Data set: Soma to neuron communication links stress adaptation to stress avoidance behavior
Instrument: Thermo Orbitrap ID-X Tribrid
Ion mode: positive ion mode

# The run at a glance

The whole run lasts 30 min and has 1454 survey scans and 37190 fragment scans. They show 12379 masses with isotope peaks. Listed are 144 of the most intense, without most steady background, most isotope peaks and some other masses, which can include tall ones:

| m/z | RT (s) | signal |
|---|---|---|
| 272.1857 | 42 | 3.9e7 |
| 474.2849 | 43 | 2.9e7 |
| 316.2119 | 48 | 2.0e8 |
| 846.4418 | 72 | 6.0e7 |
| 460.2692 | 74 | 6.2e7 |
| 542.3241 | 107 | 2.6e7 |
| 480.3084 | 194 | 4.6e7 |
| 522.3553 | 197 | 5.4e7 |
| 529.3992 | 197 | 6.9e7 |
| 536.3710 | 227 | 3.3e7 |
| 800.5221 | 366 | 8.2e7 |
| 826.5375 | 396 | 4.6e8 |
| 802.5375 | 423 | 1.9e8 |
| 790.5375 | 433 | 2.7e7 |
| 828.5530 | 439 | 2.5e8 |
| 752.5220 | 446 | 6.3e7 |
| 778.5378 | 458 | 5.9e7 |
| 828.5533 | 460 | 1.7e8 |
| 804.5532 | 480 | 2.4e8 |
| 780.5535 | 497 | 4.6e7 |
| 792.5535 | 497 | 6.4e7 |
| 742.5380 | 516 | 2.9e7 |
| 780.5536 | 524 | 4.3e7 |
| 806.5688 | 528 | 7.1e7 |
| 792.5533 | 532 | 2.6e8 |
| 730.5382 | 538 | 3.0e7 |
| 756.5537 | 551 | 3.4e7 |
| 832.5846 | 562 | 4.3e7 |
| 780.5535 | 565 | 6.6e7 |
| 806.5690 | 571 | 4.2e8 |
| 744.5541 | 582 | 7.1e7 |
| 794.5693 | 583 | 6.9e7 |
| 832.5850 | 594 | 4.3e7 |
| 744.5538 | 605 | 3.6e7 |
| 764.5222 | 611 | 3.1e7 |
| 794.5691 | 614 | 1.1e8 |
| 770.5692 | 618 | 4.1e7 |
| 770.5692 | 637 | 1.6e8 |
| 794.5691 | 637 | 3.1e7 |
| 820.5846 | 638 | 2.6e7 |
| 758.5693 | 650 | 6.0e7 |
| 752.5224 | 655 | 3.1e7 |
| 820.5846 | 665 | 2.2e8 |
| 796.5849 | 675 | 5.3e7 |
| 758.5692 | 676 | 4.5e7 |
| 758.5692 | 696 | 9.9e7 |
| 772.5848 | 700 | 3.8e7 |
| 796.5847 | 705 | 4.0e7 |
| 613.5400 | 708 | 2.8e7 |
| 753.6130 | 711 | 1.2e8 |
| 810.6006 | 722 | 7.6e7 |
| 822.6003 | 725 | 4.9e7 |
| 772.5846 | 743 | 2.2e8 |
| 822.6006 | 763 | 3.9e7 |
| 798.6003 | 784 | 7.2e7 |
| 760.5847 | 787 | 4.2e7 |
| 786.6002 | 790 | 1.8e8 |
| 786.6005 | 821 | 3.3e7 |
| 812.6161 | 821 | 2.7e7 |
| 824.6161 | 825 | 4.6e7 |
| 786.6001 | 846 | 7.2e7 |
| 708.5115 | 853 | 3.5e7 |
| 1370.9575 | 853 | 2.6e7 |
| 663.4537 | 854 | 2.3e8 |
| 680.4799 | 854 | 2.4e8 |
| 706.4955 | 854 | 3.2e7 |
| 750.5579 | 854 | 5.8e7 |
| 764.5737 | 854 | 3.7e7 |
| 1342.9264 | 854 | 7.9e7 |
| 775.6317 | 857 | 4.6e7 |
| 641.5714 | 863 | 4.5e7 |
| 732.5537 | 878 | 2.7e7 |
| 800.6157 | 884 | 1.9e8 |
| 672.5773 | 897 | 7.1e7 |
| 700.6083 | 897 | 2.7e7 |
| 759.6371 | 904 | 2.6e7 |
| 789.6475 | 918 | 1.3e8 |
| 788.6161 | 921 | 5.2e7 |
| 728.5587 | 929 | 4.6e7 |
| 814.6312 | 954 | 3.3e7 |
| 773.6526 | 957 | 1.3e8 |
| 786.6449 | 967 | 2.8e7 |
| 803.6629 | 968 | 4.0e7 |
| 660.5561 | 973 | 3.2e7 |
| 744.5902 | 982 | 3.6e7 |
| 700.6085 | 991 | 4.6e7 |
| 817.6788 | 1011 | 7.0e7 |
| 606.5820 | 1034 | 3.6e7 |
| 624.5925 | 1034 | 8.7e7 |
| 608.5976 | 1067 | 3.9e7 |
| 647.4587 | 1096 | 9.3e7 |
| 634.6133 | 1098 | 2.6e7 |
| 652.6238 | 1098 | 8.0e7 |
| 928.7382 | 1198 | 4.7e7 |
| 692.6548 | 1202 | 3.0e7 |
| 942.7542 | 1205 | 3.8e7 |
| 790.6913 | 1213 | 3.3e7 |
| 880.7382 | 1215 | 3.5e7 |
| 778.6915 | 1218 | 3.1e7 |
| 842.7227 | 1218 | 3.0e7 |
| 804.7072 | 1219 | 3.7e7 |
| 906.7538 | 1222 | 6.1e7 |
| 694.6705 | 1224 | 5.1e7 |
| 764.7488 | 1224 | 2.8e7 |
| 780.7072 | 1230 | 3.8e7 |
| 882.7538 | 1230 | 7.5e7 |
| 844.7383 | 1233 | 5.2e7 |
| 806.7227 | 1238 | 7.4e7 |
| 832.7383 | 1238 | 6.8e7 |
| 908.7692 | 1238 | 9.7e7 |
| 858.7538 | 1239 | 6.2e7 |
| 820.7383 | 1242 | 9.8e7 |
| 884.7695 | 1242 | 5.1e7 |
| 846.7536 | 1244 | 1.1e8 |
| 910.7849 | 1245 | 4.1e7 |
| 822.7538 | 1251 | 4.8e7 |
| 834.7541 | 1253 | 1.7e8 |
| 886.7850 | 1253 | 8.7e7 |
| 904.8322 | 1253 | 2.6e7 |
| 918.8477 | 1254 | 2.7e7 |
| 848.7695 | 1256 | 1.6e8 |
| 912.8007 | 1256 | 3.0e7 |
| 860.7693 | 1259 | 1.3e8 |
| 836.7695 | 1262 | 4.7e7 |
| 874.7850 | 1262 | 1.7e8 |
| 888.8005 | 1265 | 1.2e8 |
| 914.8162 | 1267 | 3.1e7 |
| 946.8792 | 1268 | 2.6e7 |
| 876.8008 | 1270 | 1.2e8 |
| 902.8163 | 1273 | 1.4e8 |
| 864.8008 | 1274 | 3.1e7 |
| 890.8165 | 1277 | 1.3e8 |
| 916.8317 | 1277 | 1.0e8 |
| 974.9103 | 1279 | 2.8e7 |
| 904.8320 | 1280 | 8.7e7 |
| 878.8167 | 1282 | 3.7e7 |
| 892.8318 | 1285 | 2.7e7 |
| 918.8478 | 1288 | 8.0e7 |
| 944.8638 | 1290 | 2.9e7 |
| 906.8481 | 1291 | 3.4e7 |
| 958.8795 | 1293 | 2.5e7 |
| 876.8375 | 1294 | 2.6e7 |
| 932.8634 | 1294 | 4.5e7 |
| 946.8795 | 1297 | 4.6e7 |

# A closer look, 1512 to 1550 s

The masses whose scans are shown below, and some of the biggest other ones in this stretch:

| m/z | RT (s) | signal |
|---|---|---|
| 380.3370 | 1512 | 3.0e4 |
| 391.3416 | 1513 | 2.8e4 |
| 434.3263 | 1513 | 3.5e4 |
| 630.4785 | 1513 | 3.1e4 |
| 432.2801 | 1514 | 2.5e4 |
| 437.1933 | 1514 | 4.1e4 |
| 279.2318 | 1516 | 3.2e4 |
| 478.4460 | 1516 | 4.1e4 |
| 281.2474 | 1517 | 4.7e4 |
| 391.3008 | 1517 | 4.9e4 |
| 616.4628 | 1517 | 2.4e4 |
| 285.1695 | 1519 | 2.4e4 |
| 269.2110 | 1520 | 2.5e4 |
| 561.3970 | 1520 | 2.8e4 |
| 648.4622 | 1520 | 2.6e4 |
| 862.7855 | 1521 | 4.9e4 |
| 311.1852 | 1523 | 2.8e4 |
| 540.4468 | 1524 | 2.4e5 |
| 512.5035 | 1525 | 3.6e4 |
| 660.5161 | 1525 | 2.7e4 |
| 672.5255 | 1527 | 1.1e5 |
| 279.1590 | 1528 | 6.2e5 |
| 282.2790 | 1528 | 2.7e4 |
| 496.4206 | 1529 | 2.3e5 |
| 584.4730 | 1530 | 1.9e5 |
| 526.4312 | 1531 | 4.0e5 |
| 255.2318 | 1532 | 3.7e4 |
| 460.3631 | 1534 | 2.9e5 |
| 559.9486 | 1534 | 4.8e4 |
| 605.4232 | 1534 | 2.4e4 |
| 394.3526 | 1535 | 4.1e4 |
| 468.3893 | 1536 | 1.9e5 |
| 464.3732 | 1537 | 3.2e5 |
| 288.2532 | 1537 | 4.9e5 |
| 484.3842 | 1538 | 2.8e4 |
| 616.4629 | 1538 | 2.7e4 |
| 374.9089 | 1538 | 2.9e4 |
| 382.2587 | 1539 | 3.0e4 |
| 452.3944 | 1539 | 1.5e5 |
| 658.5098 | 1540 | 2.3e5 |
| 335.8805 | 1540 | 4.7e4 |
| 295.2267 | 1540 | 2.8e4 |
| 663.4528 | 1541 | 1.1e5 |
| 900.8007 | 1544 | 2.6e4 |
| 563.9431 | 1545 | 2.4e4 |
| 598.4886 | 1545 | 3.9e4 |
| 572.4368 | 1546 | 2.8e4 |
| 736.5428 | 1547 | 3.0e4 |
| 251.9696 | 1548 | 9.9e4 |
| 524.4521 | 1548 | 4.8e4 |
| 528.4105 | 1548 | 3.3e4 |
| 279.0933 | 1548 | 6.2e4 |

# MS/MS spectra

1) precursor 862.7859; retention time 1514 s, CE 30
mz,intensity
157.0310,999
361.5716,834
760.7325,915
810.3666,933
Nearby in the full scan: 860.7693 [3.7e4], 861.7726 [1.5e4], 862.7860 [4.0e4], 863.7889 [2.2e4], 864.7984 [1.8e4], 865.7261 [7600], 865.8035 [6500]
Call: Ion formula probably C54H104NO6+. Much of the strong signal is not assigned to this ion.

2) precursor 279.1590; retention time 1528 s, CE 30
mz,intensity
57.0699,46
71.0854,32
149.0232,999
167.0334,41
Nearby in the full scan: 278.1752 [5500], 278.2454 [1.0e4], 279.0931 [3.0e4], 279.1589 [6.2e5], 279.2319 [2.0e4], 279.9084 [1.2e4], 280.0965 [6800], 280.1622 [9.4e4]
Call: Fragments: 167.0334 C8H7O4+, 149.0232 C8H5O3+, 57.0699 C4H9+. [M+H]+ of C16H22O4; best candidate, uncertain: MEHP, CCCCC(CC)COC(=O)c1ccccc1C(=O)O. Likely class: Benzene and substituted derivatives.
Chance of each structure for C16H22O4 [M+H]+: MEHP, CCCCC(CC)COC(=O)c1ccccc1C(=O)O: 0.66 | Octyl hydrogen phthalate, CCCCCCCCOC(=O)c1ccccc1C(=O)O: 0.04 | not listed: 0.30

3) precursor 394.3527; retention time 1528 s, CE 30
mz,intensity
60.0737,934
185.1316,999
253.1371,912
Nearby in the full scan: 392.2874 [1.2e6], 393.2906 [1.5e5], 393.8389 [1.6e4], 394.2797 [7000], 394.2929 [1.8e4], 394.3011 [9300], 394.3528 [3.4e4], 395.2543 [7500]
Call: Composition C21H48NO5+; not identified further. A better scan would help confirm this. The spectrum may be mixed.

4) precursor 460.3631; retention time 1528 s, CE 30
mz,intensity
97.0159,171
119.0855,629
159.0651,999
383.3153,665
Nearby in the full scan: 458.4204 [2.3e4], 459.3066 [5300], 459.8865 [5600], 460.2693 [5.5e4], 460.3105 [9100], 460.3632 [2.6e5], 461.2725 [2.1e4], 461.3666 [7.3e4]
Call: Assigned product ions: 383.3153 C23H43O4+, 159.0651 C7H11O4+. Ion formula probably C25H50NO6+.

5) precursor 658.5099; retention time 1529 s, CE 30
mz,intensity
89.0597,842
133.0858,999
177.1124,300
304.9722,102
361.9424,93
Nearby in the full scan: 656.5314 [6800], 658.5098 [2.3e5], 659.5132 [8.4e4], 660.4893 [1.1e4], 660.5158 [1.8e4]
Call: Ion C33H72NO11+, likely [M+NH4]+ of C33H68O11; structure open. Likely class: Organooxygen compounds.
Chance of each structure for C33H68O11 [M+NH4]+: C13-Alcohol-10-ethoxylate, CCCCCCCCCCCCCOCCOCCOCCOCCOCCOCCOCCOCCOCCOCCO: 0.22 | not listed: 0.78

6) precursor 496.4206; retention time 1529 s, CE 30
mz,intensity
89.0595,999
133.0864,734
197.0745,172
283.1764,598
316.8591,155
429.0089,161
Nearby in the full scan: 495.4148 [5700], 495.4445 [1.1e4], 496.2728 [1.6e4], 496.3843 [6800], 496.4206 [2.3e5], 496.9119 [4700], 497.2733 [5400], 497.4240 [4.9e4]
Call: Ion C26H58NO7+, likely [M+NH4]+ of C26H54O7; structure open. A better scan would help confirm this.
Chance of each structure for C26H54O7 [M+NH4]+: 3,6,9,12,15,18-Hexaoxadotriacontan-1-ol, CCCCCCCCCCCCCCOCCOCCOCCOCCOCCOCCO: 0.34 | not listed: 0.66

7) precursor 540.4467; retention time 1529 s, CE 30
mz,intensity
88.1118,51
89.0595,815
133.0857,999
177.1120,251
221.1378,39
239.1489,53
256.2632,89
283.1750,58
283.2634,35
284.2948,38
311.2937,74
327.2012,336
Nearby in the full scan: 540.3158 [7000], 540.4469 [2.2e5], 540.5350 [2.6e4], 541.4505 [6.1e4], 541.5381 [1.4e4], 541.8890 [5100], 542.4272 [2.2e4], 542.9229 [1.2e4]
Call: Assigned ions: 327.2012 C14H31O8+, 283.1750 C12H27O7+, 256.2632 C16H34NO+, 239.1489 C10H23O6+. Tentatively CCCCCCCCCCCCCCOCCOCCOCCOCCOCCOCCOCCO or a related isomer (C28H58O8, [M+NH4]+). Likely class: Organooxygen compounds.

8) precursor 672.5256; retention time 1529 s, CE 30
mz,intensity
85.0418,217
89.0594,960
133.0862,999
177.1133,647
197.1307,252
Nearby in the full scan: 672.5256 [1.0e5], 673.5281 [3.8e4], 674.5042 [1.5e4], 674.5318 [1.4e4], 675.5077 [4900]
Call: Assigned ions: 133.0862 C6H13O3+, 89.0594 C4H9O2+. Ion C34H74NO11+, likely [M+NH4]+ of C34H70O11; structure open. Likely class: Organooxygen compounds.
Chance of each structure for C34H70O11 [M+NH4]+: CCCCCCCCCCCCCCOCCOCCOCCOCCOCCOCCOCCOCCOCCOCCO: 0.18 | CCCCCCCCOCCOCCOCCOCCOCCOCCOCCOCCOCCOCCOCCCCCC: 0.03 | not listed: 0.79

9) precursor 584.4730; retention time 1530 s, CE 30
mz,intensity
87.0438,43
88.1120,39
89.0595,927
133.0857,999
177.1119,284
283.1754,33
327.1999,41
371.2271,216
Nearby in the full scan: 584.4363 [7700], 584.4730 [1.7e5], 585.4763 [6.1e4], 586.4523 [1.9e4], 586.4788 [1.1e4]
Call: Tentatively CCCCCCCCCCCCCCOCCOCCOCCOCCOCCOCCOCCOCCO or a related isomer (C30H62O9, [M+NH4]+). Likely class: Organooxygen compounds.

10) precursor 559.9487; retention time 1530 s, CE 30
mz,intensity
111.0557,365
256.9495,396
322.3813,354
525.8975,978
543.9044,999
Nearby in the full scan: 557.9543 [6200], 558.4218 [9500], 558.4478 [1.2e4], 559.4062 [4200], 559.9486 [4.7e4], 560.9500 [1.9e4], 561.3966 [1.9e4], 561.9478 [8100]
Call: Reads as inorganic or metal-containing ion.

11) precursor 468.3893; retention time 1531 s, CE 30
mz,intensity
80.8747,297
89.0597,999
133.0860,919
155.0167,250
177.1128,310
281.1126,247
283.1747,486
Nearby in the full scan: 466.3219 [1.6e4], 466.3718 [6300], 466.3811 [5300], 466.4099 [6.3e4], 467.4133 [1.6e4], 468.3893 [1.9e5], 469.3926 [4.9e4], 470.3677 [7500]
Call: Ion C24H54NO7+, likely [M+NH4]+ of C24H50O7; structure open. Likely class: Organooxygen compounds.
Chance of each structure for C24H50O7 [M+NH4]+: Hexaethylene glycol monododecyl ether, CCCCCCCCCCCCOCCOCCOCCOCCOCCOCCO: 0.15 | CCCCCCCCCCC(C)OCCOCCOCCOCCOCCOCCO (in silico): 0.05 | CCCCCCCC(CCCC)OCCOCCOCCOCCOCCOCCO: 0.04 | not listed: 0.76

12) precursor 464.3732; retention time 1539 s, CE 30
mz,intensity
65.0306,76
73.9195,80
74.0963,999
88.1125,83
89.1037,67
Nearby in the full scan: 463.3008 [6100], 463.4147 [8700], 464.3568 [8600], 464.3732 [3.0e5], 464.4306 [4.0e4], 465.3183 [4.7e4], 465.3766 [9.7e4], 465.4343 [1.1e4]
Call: Fragment formulas: 88.1125 C5H14N+, 74.0963 C4H12N+. Composition C28H50NO4+; not identified further.

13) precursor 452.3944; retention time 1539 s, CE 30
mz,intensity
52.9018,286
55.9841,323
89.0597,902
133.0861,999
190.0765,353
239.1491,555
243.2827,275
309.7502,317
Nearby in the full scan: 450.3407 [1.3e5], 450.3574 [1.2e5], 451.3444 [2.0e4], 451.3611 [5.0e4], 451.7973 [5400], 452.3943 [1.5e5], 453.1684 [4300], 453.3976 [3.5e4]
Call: Ion C24H54NO6+, likely [M+NH4]+ of C24H50O6; structure open. Likely class: Organooxygen compounds.

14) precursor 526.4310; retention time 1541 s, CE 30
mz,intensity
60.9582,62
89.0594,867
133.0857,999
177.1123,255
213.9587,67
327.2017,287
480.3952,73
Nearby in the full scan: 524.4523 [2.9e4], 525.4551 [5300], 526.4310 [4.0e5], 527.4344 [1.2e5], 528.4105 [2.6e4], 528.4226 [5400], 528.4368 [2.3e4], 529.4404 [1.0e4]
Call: Ion C27H60NO8+, likely [M+NH4]+ of C27H56O8; structure open. Likely class: Organooxygen compounds.
Chance of each structure for C27H56O8 [M+NH4]+: CCCCCCCCCCCCCOCCOCCOCCOCCOCCOCCOCCO: 0.19 | CCCCCCCCCCCC(C)OCCOCCOCCOCCOCCOCCOCCO (in silico): 0.10 | not listed: 0.71

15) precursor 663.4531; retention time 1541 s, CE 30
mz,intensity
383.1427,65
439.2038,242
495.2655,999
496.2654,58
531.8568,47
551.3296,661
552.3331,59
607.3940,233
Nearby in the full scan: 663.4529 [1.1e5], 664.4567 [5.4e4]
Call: Assigned product ions: 495.2655 C30H40O4P+, 439.2038 C26H32O4P+. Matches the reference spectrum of Tris(2,4-di-tert-butylphenyl)phosphate. Formula C42H63O4P, ion [M+H]+, structure CC(C)(C)c1ccc(OP(=O)(Oc2ccc(C(C)(C)C)cc2C(C)(C)C)Oc2ccc(C(C)(C)C)cc2C(C)(C)C)c(C(C)(C)C)c1. Belongs to Organic acids and derivatives / Organic phosphoric acids and derivatives.

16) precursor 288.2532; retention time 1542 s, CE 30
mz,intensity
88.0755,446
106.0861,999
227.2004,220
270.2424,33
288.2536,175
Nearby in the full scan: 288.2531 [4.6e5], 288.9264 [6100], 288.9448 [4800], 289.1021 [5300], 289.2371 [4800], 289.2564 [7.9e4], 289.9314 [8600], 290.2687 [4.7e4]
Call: The precursor loses H2O (water) to 270.2424. Putatively Lauryl diethanolamide (C16H33NO3, [M+H]+): CCCCCCCCCCCC(=O)N(CCO)CCO Chain, branch and double-bond positions are not determined. Class: Lipids and lipid-like molecules > Fatty Acyls.

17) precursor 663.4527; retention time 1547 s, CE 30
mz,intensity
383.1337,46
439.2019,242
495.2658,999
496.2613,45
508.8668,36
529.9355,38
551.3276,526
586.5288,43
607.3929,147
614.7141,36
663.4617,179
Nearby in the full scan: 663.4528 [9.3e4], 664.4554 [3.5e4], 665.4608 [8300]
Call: Assigned product ions: 551.3276 C34H48O4P+, 495.2658 C30H40O4P+. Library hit: Tris(2,4-di-tert-butylphenyl)phosphate; C42H63O4P; [M+H]+; CC(C)(C)c1ccc(OP(=O)(Oc2ccc(C(C)(C)C)cc2C(C)(C)C)Oc2ccc(C(C)(C)C)cc2C(C)(C)C)c(C(C)(C)C)c1. (Organic acids and derivatives / Organic phosphoric acids and derivatives)

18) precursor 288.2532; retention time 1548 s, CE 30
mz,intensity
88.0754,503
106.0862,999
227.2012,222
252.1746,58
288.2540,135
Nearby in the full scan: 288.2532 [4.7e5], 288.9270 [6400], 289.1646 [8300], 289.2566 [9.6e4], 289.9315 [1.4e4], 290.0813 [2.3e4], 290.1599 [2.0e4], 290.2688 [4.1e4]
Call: [M+H]+ of C16H33NO3: Lauryl diethanolamide, CCCCCCCCCCCC(=O)N(CCO)CCO, or an isomer much like it. Likely class: Fatty Acyls.
Chance of each structure for C16H33NO3 [M+H]+: Lauryl diethanolamide, CCCCCCCCCCCC(=O)N(CCO)CCO: 0.16 | not listed: 0.84

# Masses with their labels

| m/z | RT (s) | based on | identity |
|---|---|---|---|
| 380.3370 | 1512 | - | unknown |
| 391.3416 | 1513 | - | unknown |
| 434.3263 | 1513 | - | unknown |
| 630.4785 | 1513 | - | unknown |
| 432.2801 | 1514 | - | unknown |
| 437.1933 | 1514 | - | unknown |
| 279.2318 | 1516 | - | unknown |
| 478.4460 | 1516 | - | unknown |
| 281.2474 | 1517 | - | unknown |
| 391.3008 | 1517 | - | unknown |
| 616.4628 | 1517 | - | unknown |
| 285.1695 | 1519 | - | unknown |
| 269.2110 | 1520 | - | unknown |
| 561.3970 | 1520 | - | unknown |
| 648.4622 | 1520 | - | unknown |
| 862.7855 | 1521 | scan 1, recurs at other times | tentatively C54H104NO6+ (the spectrum may be mixed) (perhaps background, or a peak's tail) |
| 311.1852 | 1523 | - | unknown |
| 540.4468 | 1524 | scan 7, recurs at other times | tentatively CCCCCCCCCCCCCCOCCOCCOCCOCCOCCOCCOCCO or an isomer, C28H58O8 [M+NH4]+, usually a lab contaminant (perhaps background, or a peak's tail) |
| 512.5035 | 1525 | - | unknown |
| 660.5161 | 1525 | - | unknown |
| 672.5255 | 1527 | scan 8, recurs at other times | probably C34H70O11 [M+NH4]+ (perhaps background, or a peak's tail) |
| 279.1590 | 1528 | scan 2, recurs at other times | tentatively MEHP, C16H22O4 [M+H]+, usually a lab contaminant (perhaps background, or a peak's tail) |
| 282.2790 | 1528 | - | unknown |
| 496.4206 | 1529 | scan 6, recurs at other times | probably C26H54O7 [M+NH4]+ (perhaps background, or a peak's tail) |
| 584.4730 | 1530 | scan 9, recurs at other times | tentatively CCCCCCCCCCCCCCOCCOCCOCCOCCOCCOCCOCCOCCO or an isomer, C30H62O9 [M+NH4]+, usually a lab contaminant (perhaps background, or a peak's tail) |
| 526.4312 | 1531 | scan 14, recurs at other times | probably C27H56O8 [M+NH4]+ (perhaps background, or a peak's tail) |
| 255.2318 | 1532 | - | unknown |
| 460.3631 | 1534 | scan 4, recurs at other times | tentatively C25H50NO6+ (perhaps background, or a peak's tail) |
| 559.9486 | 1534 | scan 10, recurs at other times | probably an inorganic or metal-containing ion (perhaps background, or a peak's tail) |
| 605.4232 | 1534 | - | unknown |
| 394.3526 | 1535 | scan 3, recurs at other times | probably C21H48NO5+ (the spectrum may be mixed) (perhaps background, or a peak's tail) |
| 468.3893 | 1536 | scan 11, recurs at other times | probably C24H50O7 [M+NH4]+ (perhaps background, or a peak's tail) |
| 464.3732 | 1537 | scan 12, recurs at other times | C28H50NO4+ (perhaps background, or a peak's tail) |
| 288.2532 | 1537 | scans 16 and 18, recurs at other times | putatively Lauryl diethanolamide or an isomer, C16H33NO3 [M+H]+, usually a lab contaminant (perhaps background, or a peak's tail) |
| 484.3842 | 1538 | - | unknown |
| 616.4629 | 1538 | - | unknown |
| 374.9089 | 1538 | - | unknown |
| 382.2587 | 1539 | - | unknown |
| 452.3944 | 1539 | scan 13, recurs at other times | probably C24H50O6 [M+NH4]+ (perhaps background, or a peak's tail) |
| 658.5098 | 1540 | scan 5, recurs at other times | probably C33H68O11 [M+NH4]+ (perhaps background, or a peak's tail) |
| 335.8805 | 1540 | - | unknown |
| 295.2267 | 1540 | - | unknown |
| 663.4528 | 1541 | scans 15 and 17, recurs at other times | putatively Tris(2,4-di-tert-butylphenyl)phosphate, C42H63O4P [M+H]+, usually a lab contaminant (perhaps background, or a peak's tail) |
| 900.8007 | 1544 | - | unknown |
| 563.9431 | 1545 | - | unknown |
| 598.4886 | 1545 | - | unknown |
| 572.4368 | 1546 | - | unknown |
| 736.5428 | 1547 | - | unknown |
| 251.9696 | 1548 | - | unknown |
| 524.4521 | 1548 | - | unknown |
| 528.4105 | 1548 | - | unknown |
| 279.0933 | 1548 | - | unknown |